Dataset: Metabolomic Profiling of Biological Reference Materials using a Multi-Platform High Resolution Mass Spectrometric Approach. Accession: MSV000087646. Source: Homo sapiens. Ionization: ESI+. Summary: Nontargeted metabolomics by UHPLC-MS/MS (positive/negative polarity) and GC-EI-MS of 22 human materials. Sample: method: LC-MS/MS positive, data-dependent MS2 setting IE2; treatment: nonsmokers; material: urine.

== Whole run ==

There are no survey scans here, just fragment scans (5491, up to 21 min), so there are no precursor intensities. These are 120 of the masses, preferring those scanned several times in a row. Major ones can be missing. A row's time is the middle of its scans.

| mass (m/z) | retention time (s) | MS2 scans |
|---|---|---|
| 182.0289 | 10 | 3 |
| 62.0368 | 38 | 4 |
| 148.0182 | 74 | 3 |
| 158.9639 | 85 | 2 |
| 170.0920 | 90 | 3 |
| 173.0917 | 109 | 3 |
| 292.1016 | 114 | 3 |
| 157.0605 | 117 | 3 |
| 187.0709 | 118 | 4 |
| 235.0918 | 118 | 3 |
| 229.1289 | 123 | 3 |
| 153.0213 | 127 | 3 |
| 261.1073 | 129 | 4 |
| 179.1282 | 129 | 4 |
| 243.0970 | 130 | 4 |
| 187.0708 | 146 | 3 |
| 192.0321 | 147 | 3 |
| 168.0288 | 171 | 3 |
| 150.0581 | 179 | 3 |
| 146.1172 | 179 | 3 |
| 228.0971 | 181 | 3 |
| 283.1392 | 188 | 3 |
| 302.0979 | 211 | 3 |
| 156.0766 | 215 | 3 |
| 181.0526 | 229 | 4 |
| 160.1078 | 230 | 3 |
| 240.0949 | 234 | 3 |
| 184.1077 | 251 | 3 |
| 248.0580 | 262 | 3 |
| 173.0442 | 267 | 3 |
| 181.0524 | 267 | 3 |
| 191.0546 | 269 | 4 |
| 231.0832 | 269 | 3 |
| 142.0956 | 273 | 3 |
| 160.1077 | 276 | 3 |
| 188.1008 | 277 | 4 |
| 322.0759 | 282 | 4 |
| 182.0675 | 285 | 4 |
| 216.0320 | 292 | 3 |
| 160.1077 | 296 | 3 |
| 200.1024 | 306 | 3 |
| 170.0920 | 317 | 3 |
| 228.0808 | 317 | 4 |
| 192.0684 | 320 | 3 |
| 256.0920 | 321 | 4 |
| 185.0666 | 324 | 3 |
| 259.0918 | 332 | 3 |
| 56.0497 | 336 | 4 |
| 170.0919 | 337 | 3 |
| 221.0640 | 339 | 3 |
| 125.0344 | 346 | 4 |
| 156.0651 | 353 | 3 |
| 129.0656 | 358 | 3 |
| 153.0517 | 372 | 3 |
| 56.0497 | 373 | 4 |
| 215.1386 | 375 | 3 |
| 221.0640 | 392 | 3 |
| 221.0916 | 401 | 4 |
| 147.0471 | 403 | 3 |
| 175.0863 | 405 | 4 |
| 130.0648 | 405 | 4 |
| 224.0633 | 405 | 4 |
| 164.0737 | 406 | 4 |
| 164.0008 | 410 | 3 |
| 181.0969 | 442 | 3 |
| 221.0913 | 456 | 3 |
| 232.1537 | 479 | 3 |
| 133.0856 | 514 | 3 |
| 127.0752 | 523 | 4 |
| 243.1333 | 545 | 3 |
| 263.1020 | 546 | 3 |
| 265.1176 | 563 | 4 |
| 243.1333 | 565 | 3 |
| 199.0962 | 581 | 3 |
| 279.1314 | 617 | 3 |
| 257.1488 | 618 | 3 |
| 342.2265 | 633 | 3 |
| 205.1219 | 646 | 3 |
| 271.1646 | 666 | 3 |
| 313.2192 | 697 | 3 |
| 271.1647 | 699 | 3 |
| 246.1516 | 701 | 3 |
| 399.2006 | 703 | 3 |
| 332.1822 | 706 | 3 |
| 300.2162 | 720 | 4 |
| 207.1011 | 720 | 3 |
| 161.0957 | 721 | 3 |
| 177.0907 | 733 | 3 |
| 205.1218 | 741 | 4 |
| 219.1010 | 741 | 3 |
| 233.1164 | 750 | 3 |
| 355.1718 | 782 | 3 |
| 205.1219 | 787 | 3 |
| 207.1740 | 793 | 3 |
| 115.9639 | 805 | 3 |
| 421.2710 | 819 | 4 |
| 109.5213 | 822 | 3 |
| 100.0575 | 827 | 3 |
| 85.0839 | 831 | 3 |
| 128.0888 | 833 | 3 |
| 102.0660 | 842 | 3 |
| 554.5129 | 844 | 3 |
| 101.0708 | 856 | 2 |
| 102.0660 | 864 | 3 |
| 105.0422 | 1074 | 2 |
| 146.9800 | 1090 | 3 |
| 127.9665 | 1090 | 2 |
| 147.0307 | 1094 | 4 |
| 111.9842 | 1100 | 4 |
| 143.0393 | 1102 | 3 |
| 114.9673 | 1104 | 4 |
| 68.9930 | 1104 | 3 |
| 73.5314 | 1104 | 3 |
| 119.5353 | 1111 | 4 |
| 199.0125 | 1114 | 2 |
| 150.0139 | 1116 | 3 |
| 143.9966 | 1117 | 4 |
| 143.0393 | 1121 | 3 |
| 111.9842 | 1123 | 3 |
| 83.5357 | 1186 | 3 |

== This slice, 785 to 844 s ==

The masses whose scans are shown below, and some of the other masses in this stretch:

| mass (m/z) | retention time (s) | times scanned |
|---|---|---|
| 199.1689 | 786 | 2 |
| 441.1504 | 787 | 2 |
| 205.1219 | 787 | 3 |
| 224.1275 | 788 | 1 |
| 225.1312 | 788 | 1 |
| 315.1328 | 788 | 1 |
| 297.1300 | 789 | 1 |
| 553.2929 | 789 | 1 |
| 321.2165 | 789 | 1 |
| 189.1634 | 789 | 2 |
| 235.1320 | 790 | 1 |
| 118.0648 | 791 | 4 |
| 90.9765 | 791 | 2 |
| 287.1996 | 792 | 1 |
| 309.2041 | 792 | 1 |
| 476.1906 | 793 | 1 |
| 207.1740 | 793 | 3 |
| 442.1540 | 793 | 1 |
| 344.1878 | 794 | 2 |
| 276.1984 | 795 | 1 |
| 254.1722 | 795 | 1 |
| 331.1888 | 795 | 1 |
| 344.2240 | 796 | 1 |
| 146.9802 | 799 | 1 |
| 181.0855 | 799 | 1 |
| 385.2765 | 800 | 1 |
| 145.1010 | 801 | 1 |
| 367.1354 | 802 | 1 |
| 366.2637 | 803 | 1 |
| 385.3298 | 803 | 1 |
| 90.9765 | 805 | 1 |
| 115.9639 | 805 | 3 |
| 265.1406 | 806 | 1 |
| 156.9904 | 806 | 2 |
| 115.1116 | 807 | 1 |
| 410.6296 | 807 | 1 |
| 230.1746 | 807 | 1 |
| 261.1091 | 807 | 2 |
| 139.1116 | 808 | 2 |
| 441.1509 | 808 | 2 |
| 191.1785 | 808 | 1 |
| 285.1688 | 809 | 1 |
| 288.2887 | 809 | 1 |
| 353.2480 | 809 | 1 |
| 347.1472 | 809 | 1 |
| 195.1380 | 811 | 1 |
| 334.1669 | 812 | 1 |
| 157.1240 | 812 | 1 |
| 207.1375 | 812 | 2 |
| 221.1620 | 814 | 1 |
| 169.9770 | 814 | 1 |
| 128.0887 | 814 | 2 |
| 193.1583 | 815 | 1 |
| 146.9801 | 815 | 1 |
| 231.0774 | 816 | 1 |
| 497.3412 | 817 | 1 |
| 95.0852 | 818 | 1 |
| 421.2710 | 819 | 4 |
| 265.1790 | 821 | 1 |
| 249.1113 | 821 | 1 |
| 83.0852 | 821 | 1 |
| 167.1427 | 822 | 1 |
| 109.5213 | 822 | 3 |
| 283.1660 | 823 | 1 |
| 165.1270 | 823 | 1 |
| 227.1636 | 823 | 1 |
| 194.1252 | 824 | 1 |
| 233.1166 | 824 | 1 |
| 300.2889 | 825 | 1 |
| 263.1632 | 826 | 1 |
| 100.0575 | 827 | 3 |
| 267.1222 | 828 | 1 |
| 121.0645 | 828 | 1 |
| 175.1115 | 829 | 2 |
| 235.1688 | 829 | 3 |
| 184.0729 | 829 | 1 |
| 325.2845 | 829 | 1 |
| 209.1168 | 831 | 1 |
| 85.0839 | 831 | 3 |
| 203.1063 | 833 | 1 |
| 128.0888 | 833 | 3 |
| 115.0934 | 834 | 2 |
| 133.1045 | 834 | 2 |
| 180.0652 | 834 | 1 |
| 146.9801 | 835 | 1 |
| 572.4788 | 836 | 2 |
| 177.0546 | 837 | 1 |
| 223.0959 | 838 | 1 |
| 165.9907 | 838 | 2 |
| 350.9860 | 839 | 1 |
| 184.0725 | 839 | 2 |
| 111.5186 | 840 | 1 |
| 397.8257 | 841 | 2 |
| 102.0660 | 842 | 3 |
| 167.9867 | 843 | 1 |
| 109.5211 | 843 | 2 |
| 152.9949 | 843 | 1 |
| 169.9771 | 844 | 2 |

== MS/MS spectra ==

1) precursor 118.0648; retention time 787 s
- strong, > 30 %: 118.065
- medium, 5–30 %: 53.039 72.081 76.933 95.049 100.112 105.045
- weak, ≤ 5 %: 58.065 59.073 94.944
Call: Ion formula C8H8N+; adduct and structure open.

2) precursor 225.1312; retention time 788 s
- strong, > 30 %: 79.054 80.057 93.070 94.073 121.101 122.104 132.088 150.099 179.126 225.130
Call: Ion formula C12H18NO3+; adduct and structure open. The selected precursor is its M+1 isotope peak.

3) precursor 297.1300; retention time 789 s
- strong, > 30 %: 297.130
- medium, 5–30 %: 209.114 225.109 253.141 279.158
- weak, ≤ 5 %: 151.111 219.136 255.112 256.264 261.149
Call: Tentative composition C13H22NaO6+.

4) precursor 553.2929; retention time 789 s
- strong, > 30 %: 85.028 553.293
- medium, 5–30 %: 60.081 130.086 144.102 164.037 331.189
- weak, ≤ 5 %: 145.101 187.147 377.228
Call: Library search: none. Ranked ion formulas (unconfirmed): C28H45N2O7S+, score 0.64. If C28H45N2O7S+: peaks explained: 331.189 C20H27O4+, 187.147 C14H19+, 164.037 C5H10NO3S+, 145.101 C11H13+, 144.102 C7H14NO2+, 130.086 C6H12NO2+, 85.028 C4H5O2+, 60.081 C3H10N+.

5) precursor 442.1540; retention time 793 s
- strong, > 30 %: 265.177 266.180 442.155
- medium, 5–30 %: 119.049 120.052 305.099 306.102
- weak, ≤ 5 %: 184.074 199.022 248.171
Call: Tentative composition C22H26NaO8+. The selected precursor is its M+1 isotope peak.

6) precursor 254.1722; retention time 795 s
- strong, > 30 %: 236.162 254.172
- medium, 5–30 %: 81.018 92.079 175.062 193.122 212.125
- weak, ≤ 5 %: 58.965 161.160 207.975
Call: Tentative composition C12H25NNaO3+. Estimated probability 0.74.
Annotated peaks:
m/z 212.125 C9H19NNaO3+ loss of C3H6
m/z 236.162 C12H23NNaO2+ loss of H2O
m/z 254.172 precursor

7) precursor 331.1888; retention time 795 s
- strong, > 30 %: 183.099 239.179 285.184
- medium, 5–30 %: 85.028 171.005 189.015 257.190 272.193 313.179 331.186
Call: Tentative composition C20H27O4+. Estimated probability 0.75.
Annotated peaks:
m/z 85.028 C4H5O2+
m/z 239.179 C18H23+ loss of C2H4O4
m/z 257.190 C18H25O+ loss of C2H2O3
m/z 285.184 C19H25O2+ loss of CH2O2
m/z 313.179 C20H25O3+ loss of H2O

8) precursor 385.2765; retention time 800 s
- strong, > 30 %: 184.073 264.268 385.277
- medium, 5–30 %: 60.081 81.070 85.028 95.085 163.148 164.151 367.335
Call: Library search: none. No formula scored well. By mass alone: 163.148 C12H19+, 95.085 C7H11+, 85.028 C4H5O2+, 81.070 C6H9+, 60.081 C3H10N+.

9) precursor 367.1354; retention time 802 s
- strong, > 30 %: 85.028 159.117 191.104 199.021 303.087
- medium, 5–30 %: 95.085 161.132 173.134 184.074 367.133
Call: Tentative composition C16H24NaO8+. Estimated probability 0.82.
Annotated peaks:
m/z 85.028 C4H5O2+
m/z 95.085 C7H11+
m/z 159.117 C12H15+
m/z 161.132 C12H17+
m/z 191.104 C10H16NaO2+
m/z 199.021 C6H8NaO6+
m/z 367.133 precursor

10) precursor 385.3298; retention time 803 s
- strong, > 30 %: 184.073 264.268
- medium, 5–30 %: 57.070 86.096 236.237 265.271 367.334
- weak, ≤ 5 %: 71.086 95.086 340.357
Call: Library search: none. No formula scored well. By mass alone: 86.096 C5H12N+, 57.070 C4H9+.

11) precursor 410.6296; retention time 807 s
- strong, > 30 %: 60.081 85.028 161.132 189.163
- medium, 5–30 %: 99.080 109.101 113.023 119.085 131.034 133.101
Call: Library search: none. No formula scored well. By mass alone: 161.132 C12H17+, 133.101 C10H13+, 131.034 C5H7O4+, 119.085 C9H11+, 113.023 C5H5O3+, 109.101 C8H13+, 99.080 C6H11O+, 85.028 C4H5O2+, 60.081 C3H10N+. Commonly read as 85.028 (the acylcarnitine marker), though other structures fit.

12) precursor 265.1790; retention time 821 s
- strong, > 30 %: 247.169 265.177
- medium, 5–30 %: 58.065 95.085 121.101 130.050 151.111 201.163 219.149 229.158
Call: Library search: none. No formula scored well. Mass differences fit H2O to 247.169, 2 H2O to 229.158, CH2O2 + H2O to 201.163. By mass alone: 151.111 C10H15O+, 121.101 C9H13+, 95.085 C7H11+, 58.065 C3H8N+.

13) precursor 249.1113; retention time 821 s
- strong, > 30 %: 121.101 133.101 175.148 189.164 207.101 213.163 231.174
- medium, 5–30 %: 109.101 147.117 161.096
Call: Tentative composition C14H17O4+. Estimated probability 0.75.
Annotated peaks:
m/z 109.101 C8H13+
m/z 121.101 C9H13+
m/z 133.101 C10H13+
m/z 147.117 C11H15+
m/z 161.096 C11H13O+ loss of C3H4O3
m/z 207.101 C12H15O3+ loss of C2H2O

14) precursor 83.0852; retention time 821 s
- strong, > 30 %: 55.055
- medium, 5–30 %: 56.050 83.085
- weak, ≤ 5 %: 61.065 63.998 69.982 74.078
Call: Ion formula C6H11+; adduct and structure open. Estimated probability 0.96.
Annotated peaks:
m/z 55.055 C4H7+ loss of C2H4
m/z 83.085 precursor

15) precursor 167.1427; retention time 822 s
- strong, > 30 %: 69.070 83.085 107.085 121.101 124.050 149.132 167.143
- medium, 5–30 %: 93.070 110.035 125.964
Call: Ion formula C11H19O+; adduct and structure open. Estimated probability 1.00.
Annotated peaks:
m/z 69.070 C5H9+ loss of C6H10O
m/z 83.085 C6H11+ loss of C5H8O
m/z 93.070 C7H9+ loss of C4H10O
m/z 107.085 C8H11+ loss of C3H8O
m/z 121.101 C9H13+ loss of C2H6O
m/z 149.132 C11H17+ loss of H2O
m/z 167.143 precursor

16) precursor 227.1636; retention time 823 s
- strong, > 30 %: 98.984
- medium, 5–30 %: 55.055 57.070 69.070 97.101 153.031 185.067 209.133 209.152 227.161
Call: Tentative composition C13H23O3+. Much of the strong signal is not assigned to this ion.

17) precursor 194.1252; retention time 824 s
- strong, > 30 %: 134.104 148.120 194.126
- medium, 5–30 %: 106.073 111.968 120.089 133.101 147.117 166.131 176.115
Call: Ion formula C12H17O2+; adduct and structure open. The selected precursor is its M+1 isotope peak.

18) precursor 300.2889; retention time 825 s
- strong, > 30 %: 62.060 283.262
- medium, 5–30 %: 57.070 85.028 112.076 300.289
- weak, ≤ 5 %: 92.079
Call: Fragments are those of a N-acylethanolamine. Mass fits NAE 16:0, C18H37NO2, as [M+H]+.
Annotated peaks:
m/z 57.070 C4H9+
m/z 62.060 C2H8NO+
m/z 85.028 C4H5O2+
m/z 112.076 C6H10NO+
m/z 283.262 C18H35O2+ loss of NH3
m/z 300.289 precursor

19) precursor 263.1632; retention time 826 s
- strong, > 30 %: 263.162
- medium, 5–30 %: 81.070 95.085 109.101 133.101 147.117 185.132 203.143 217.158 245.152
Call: Ion formula C16H23O3+; adduct and structure open. Estimated probability 1.00.
Annotated peaks:
m/z 81.070 C6H9+
m/z 95.085 C7H11+
m/z 109.101 C8H13+
m/z 133.101 C10H13+
m/z 147.117 C11H15+
m/z 185.132 C14H17+ loss of C2H6O3
m/z 203.143 C14H19O+ loss of C2H4O2
m/z 217.158 C15H21O+ loss of CH2O2
m/z 263.162 precursor

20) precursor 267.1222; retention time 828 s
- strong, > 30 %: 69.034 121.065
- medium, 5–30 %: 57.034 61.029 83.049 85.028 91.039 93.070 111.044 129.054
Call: Ion formula C14H19O5+; adduct and structure open. Estimated probability 1.00.
Annotated peaks:
m/z 57.034 C3H5O+
m/z 61.029 C2H5O2+
m/z 69.034 C4H5O+
m/z 83.049 C5H7O+
m/z 85.028 C4H5O2+
m/z 91.039 C3H7O3+
m/z 93.070 C7H9+
m/z 111.044 C6H7O2+
m/z 121.065 C8H9O+
m/z 129.054 C6H9O3+
Candidates for C14H20O6 [M+H-H2O]+, with the chance of each:
Cc1ccc(C2OC(CO)C(O)C(C(O)CO)O2)cc1 (0.06)
Cc1ccc(C2OCC(O)C(C(O)C(O)CO)O2)cc1 (0.06)
none of these (0.88)

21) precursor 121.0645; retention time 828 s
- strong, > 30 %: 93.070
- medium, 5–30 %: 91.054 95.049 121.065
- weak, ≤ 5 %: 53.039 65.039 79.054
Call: Ion formula C8H9O+; adduct and structure open. Estimated probability 1.00. Likely class: Benzene and substituted derivatives.
Annotated peaks:
m/z 53.039 C4H5+ loss of C4H4O
m/z 65.039 C5H5+ loss of C3H4O
m/z 79.054 C6H7+ loss of C2H2O
m/z 91.054 C7H7+ loss of CH2O
m/z 93.070 C7H9+ loss of CO
m/z 95.049 C6H7O+ loss of C2H2
m/z 121.065 precursor

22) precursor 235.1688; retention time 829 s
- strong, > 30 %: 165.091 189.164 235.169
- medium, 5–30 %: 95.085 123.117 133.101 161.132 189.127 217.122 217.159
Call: Ion formula C15H23O2+; adduct and structure open. Estimated probability 1.00.
Annotated peaks:
m/z 95.085 C7H11+
m/z 123.117 C9H15+
m/z 133.101 C10H13+
m/z 161.132 C12H17+ loss of C3H6O2
m/z 165.091 C10H13O2+ loss of C5H10
m/z 189.127 C13H17O+ loss of C2H6O
m/z 189.164 C14H21+ loss of CH2O2
m/z 217.159 C15H21O+ loss of H2O
m/z 235.169 precursor

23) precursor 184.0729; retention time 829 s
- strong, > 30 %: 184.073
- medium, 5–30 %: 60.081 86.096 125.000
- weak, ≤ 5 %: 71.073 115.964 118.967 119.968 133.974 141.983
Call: Ion formula C5H15NO4P+; adduct and structure open. Estimated probability 1.00.
Annotated peaks:
m/z 60.081 C3H10N+
m/z 86.096 C5H12N+ loss of H3PO4
m/z 125.000 C2H6O4P+ loss of C3H9N
m/z 184.073 precursor

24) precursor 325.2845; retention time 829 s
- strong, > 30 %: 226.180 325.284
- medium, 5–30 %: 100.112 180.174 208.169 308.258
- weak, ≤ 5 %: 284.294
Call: Ion formula C19H37N2O2+; adduct and structure open. Estimated probability 0.98.
Annotated peaks:
m/z 100.112 C6H14N+
m/z 180.174 C12H22N+
m/z 208.169 C13H22NO+
m/z 226.180 C13H24NO2+ loss of C6H13N
m/z 308.258 C19H34NO2+ loss of NH3
m/z 325.284 precursor

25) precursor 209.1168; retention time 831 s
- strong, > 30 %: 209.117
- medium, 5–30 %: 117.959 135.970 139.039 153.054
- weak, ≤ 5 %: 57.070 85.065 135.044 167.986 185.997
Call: Ion formula C12H17O3+; adduct and structure open. Estimated probability 1.00.
Annotated peaks:
m/z 57.070 C4H9+
m/z 85.065 C5H9O+
m/z 135.044 C8H7O2+ loss of C4H10O
m/z 139.039 C7H7O3+ loss of C5H10
m/z 153.054 C8H9O3+ loss of C4H8
m/z 209.117 precursor

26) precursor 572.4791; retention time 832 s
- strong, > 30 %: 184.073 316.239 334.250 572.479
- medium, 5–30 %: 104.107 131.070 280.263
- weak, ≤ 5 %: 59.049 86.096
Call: Formula only (level 4): ion C33H67NO4P+; adduct uncertain.
Annotated peaks:
m/z 104.107 C5H14NO+
m/z 184.073 C5H15NO4P+
m/z 280.263 C18H34NO+
m/z 334.250 C17H37NO3P+
m/z 572.479 precursor

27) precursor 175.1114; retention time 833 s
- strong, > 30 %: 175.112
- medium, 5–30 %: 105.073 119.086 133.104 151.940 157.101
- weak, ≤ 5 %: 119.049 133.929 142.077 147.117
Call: Ion formula C12H15O+; adduct and structure open. Estimated probability 1.00.
Annotated peaks:
m/z 119.049 C8H7O+ loss of C4H8
m/z 119.086 C9H11+ loss of C3H4O
m/z 142.077 C11H10+•
m/z 147.117 C11H15+ loss of CO
m/z 157.101 C12H13+ loss of H2O
m/z 175.112 precursor

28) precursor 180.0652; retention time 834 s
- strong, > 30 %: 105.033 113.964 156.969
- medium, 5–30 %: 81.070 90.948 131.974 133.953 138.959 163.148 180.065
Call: Likely inorganic or metal-containing ion. Estimated probability 0.80.

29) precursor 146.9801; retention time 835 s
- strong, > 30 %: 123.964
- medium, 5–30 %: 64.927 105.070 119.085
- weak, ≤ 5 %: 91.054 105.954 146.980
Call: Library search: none. No formula scored well.

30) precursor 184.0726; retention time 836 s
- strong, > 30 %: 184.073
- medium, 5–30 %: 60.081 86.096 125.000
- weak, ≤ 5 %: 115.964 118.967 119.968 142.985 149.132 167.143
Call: Ion formula C5H15NO4P+; adduct and structure open. Estimated probability 1.00.
Annotated peaks:
m/z 60.081 C3H10N+
m/z 86.096 C5H12N+ loss of H3PO4
m/z 125.000 C2H6O4P+ loss of C3H9N
m/z 184.073 precursor

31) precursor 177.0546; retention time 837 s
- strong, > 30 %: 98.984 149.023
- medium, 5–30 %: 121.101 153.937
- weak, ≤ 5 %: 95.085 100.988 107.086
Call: Ion C10H9O3+, likely [M+H]+ of C10H8O3; structure open. Much of the strong signal is not assigned to this ion.

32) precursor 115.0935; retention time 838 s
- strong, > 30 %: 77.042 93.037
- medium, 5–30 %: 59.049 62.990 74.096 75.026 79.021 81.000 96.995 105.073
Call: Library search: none. No formula scored well.

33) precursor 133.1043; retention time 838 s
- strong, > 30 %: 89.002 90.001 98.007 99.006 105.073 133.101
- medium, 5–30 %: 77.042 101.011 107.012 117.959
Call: Tentative composition C7H17S+. The call may need more than this one scan. Much of the strong signal is not assigned to this ion.

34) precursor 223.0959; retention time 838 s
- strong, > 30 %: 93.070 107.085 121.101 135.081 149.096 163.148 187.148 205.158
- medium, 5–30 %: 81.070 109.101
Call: Ion C12H15O4+, likely [M+H]+ of C12H14O4; structure open. Estimated probability 0.98.
Annotated peaks:
m/z 81.070 C6H9+
m/z 93.070 C7H9+
m/z 107.085 C8H11+
m/z 109.101 C8H13+
m/z 121.101 C9H13+
m/z 135.081 C9H11O+ loss of C3H4O3
m/z 149.096 C10H13O+ loss of C2H2O3
Candidates for C12H14O4 [M+H]+, with the chance of each:
Diethyl phthalate, CCOC(=O)c1ccccc1C(=O)OCC (0.26)
none of these (0.74)

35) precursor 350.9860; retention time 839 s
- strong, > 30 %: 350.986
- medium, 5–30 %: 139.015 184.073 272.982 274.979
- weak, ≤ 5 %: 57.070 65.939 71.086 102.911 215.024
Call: Likely inorganic or metal-containing ion. Estimated probability 0.80.

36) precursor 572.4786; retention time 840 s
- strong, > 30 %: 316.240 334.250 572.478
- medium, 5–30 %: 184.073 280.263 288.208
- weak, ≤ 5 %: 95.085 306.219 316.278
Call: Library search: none. Ranked ion formulas (unconfirmed): C33H67NO4P+, score 0.29.

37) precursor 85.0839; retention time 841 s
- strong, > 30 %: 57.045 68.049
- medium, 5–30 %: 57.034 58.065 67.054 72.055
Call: Ion formula C5H10N+; adduct and structure open. The selected precursor is its M+1 isotope peak. Estimated probability 0.98.

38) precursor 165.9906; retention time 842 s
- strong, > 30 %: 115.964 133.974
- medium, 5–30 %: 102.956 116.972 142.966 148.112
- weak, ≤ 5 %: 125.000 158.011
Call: Likely inorganic or metal-containing ion. Estimated probability 0.80.

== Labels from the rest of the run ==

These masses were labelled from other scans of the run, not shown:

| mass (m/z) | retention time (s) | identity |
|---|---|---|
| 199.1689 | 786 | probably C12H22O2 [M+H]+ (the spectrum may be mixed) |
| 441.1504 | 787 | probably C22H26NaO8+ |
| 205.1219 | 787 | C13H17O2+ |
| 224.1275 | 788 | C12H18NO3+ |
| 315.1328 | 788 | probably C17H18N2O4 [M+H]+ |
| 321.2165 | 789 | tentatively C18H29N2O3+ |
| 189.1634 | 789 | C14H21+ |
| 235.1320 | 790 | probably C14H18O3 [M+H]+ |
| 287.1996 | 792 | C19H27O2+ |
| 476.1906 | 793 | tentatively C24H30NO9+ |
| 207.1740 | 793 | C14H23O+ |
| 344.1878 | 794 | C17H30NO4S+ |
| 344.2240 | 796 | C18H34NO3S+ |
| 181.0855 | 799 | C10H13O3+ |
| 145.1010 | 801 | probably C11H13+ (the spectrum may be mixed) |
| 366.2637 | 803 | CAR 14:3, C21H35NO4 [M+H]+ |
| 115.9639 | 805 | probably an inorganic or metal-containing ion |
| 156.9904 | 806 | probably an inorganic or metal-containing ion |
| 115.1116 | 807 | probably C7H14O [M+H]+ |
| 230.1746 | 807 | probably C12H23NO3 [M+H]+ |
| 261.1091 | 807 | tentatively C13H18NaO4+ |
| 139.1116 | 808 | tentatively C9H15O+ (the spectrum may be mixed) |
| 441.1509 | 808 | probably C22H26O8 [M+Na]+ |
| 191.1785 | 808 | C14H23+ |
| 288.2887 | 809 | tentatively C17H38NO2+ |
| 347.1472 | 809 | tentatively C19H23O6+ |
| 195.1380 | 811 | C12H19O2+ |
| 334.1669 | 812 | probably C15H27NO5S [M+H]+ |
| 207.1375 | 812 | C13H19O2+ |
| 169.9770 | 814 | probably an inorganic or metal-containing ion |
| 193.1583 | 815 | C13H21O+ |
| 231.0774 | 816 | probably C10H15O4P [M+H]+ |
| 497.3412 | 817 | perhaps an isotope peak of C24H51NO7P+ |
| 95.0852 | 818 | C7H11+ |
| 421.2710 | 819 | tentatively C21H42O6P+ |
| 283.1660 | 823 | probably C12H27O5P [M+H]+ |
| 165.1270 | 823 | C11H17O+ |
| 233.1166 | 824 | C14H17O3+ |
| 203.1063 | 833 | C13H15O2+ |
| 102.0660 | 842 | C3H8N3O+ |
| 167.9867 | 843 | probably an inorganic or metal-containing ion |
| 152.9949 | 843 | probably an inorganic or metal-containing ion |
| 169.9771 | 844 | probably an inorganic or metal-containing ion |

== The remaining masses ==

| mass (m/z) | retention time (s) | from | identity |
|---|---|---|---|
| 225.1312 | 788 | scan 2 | perhaps an isotope peak of C12H18NO3+ |
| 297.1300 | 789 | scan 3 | tentatively C13H22NaO6+ |
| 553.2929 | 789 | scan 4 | unlabelled |
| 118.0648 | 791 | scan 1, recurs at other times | probably C8H8N+ (perhaps background, or a peak's tail) |
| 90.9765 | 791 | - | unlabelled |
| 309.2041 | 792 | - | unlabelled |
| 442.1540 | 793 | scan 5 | perhaps an isotope peak of C22H26NaO8+ |
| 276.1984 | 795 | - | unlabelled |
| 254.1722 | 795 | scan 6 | tentatively C12H25NNaO3+ |
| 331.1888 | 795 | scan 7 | tentatively C20H27O4+ |
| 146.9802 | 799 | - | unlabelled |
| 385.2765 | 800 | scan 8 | unlabelled |
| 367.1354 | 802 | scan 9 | tentatively C16H24NaO8+ |
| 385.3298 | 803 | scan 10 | unlabelled |
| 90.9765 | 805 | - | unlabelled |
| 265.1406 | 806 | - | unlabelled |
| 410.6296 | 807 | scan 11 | unlabelled |
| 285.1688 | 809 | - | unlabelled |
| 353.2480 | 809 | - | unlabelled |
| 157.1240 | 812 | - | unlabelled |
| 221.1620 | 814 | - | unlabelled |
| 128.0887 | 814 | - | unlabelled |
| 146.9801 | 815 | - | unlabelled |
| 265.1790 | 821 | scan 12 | unlabelled |
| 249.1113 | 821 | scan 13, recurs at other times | tentatively C14H17O4+ (perhaps background, or a peak's tail) |
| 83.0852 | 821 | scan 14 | C6H11+ |
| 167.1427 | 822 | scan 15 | C11H19O+ |
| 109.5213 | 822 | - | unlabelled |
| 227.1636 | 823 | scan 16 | tentatively C13H23O3+ (the spectrum may be mixed) |
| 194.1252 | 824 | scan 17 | perhaps an isotope peak of C12H17O2+ |
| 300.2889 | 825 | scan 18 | NAE 16:0, C18H37NO2 [M+H]+ |
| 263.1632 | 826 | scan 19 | C16H23O3+ |
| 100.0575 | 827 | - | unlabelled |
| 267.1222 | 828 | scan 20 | C14H19O5+ |
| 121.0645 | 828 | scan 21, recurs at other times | C8H9O+ (perhaps background, or a peak's tail) |
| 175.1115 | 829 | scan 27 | C12H15O+ |
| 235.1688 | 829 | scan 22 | C15H23O2+ |
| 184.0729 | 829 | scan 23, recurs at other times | C5H15NO4P+ (perhaps background, or a peak's tail) |
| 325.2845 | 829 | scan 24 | C19H37N2O2+ |
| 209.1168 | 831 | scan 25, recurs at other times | C12H17O3+ (perhaps background, or a peak's tail) |
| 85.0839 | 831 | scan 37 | perhaps an isotope peak of C5H10N+ |
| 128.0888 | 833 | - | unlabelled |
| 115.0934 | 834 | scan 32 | unlabelled |
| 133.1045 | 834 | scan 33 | tentatively C7H17S+ (the spectrum may be mixed) |
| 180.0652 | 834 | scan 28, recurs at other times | probably an inorganic or metal-containing ion (perhaps background, or a peak's tail) |
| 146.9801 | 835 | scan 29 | unlabelled |
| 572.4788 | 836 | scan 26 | C33H67NO4P+ |
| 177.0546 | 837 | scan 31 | probably C10H8O3 [M+H]+ (the spectrum may be mixed) |
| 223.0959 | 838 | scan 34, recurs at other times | probably C12H14O4 [M+H]+ (perhaps background, or a peak's tail) |
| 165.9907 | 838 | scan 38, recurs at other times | probably an inorganic or metal-containing ion (perhaps background, or a peak's tail) |
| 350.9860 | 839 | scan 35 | probably an inorganic or metal-containing ion |
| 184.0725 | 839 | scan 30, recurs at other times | C5H15NO4P+ (perhaps background, or a peak's tail) |
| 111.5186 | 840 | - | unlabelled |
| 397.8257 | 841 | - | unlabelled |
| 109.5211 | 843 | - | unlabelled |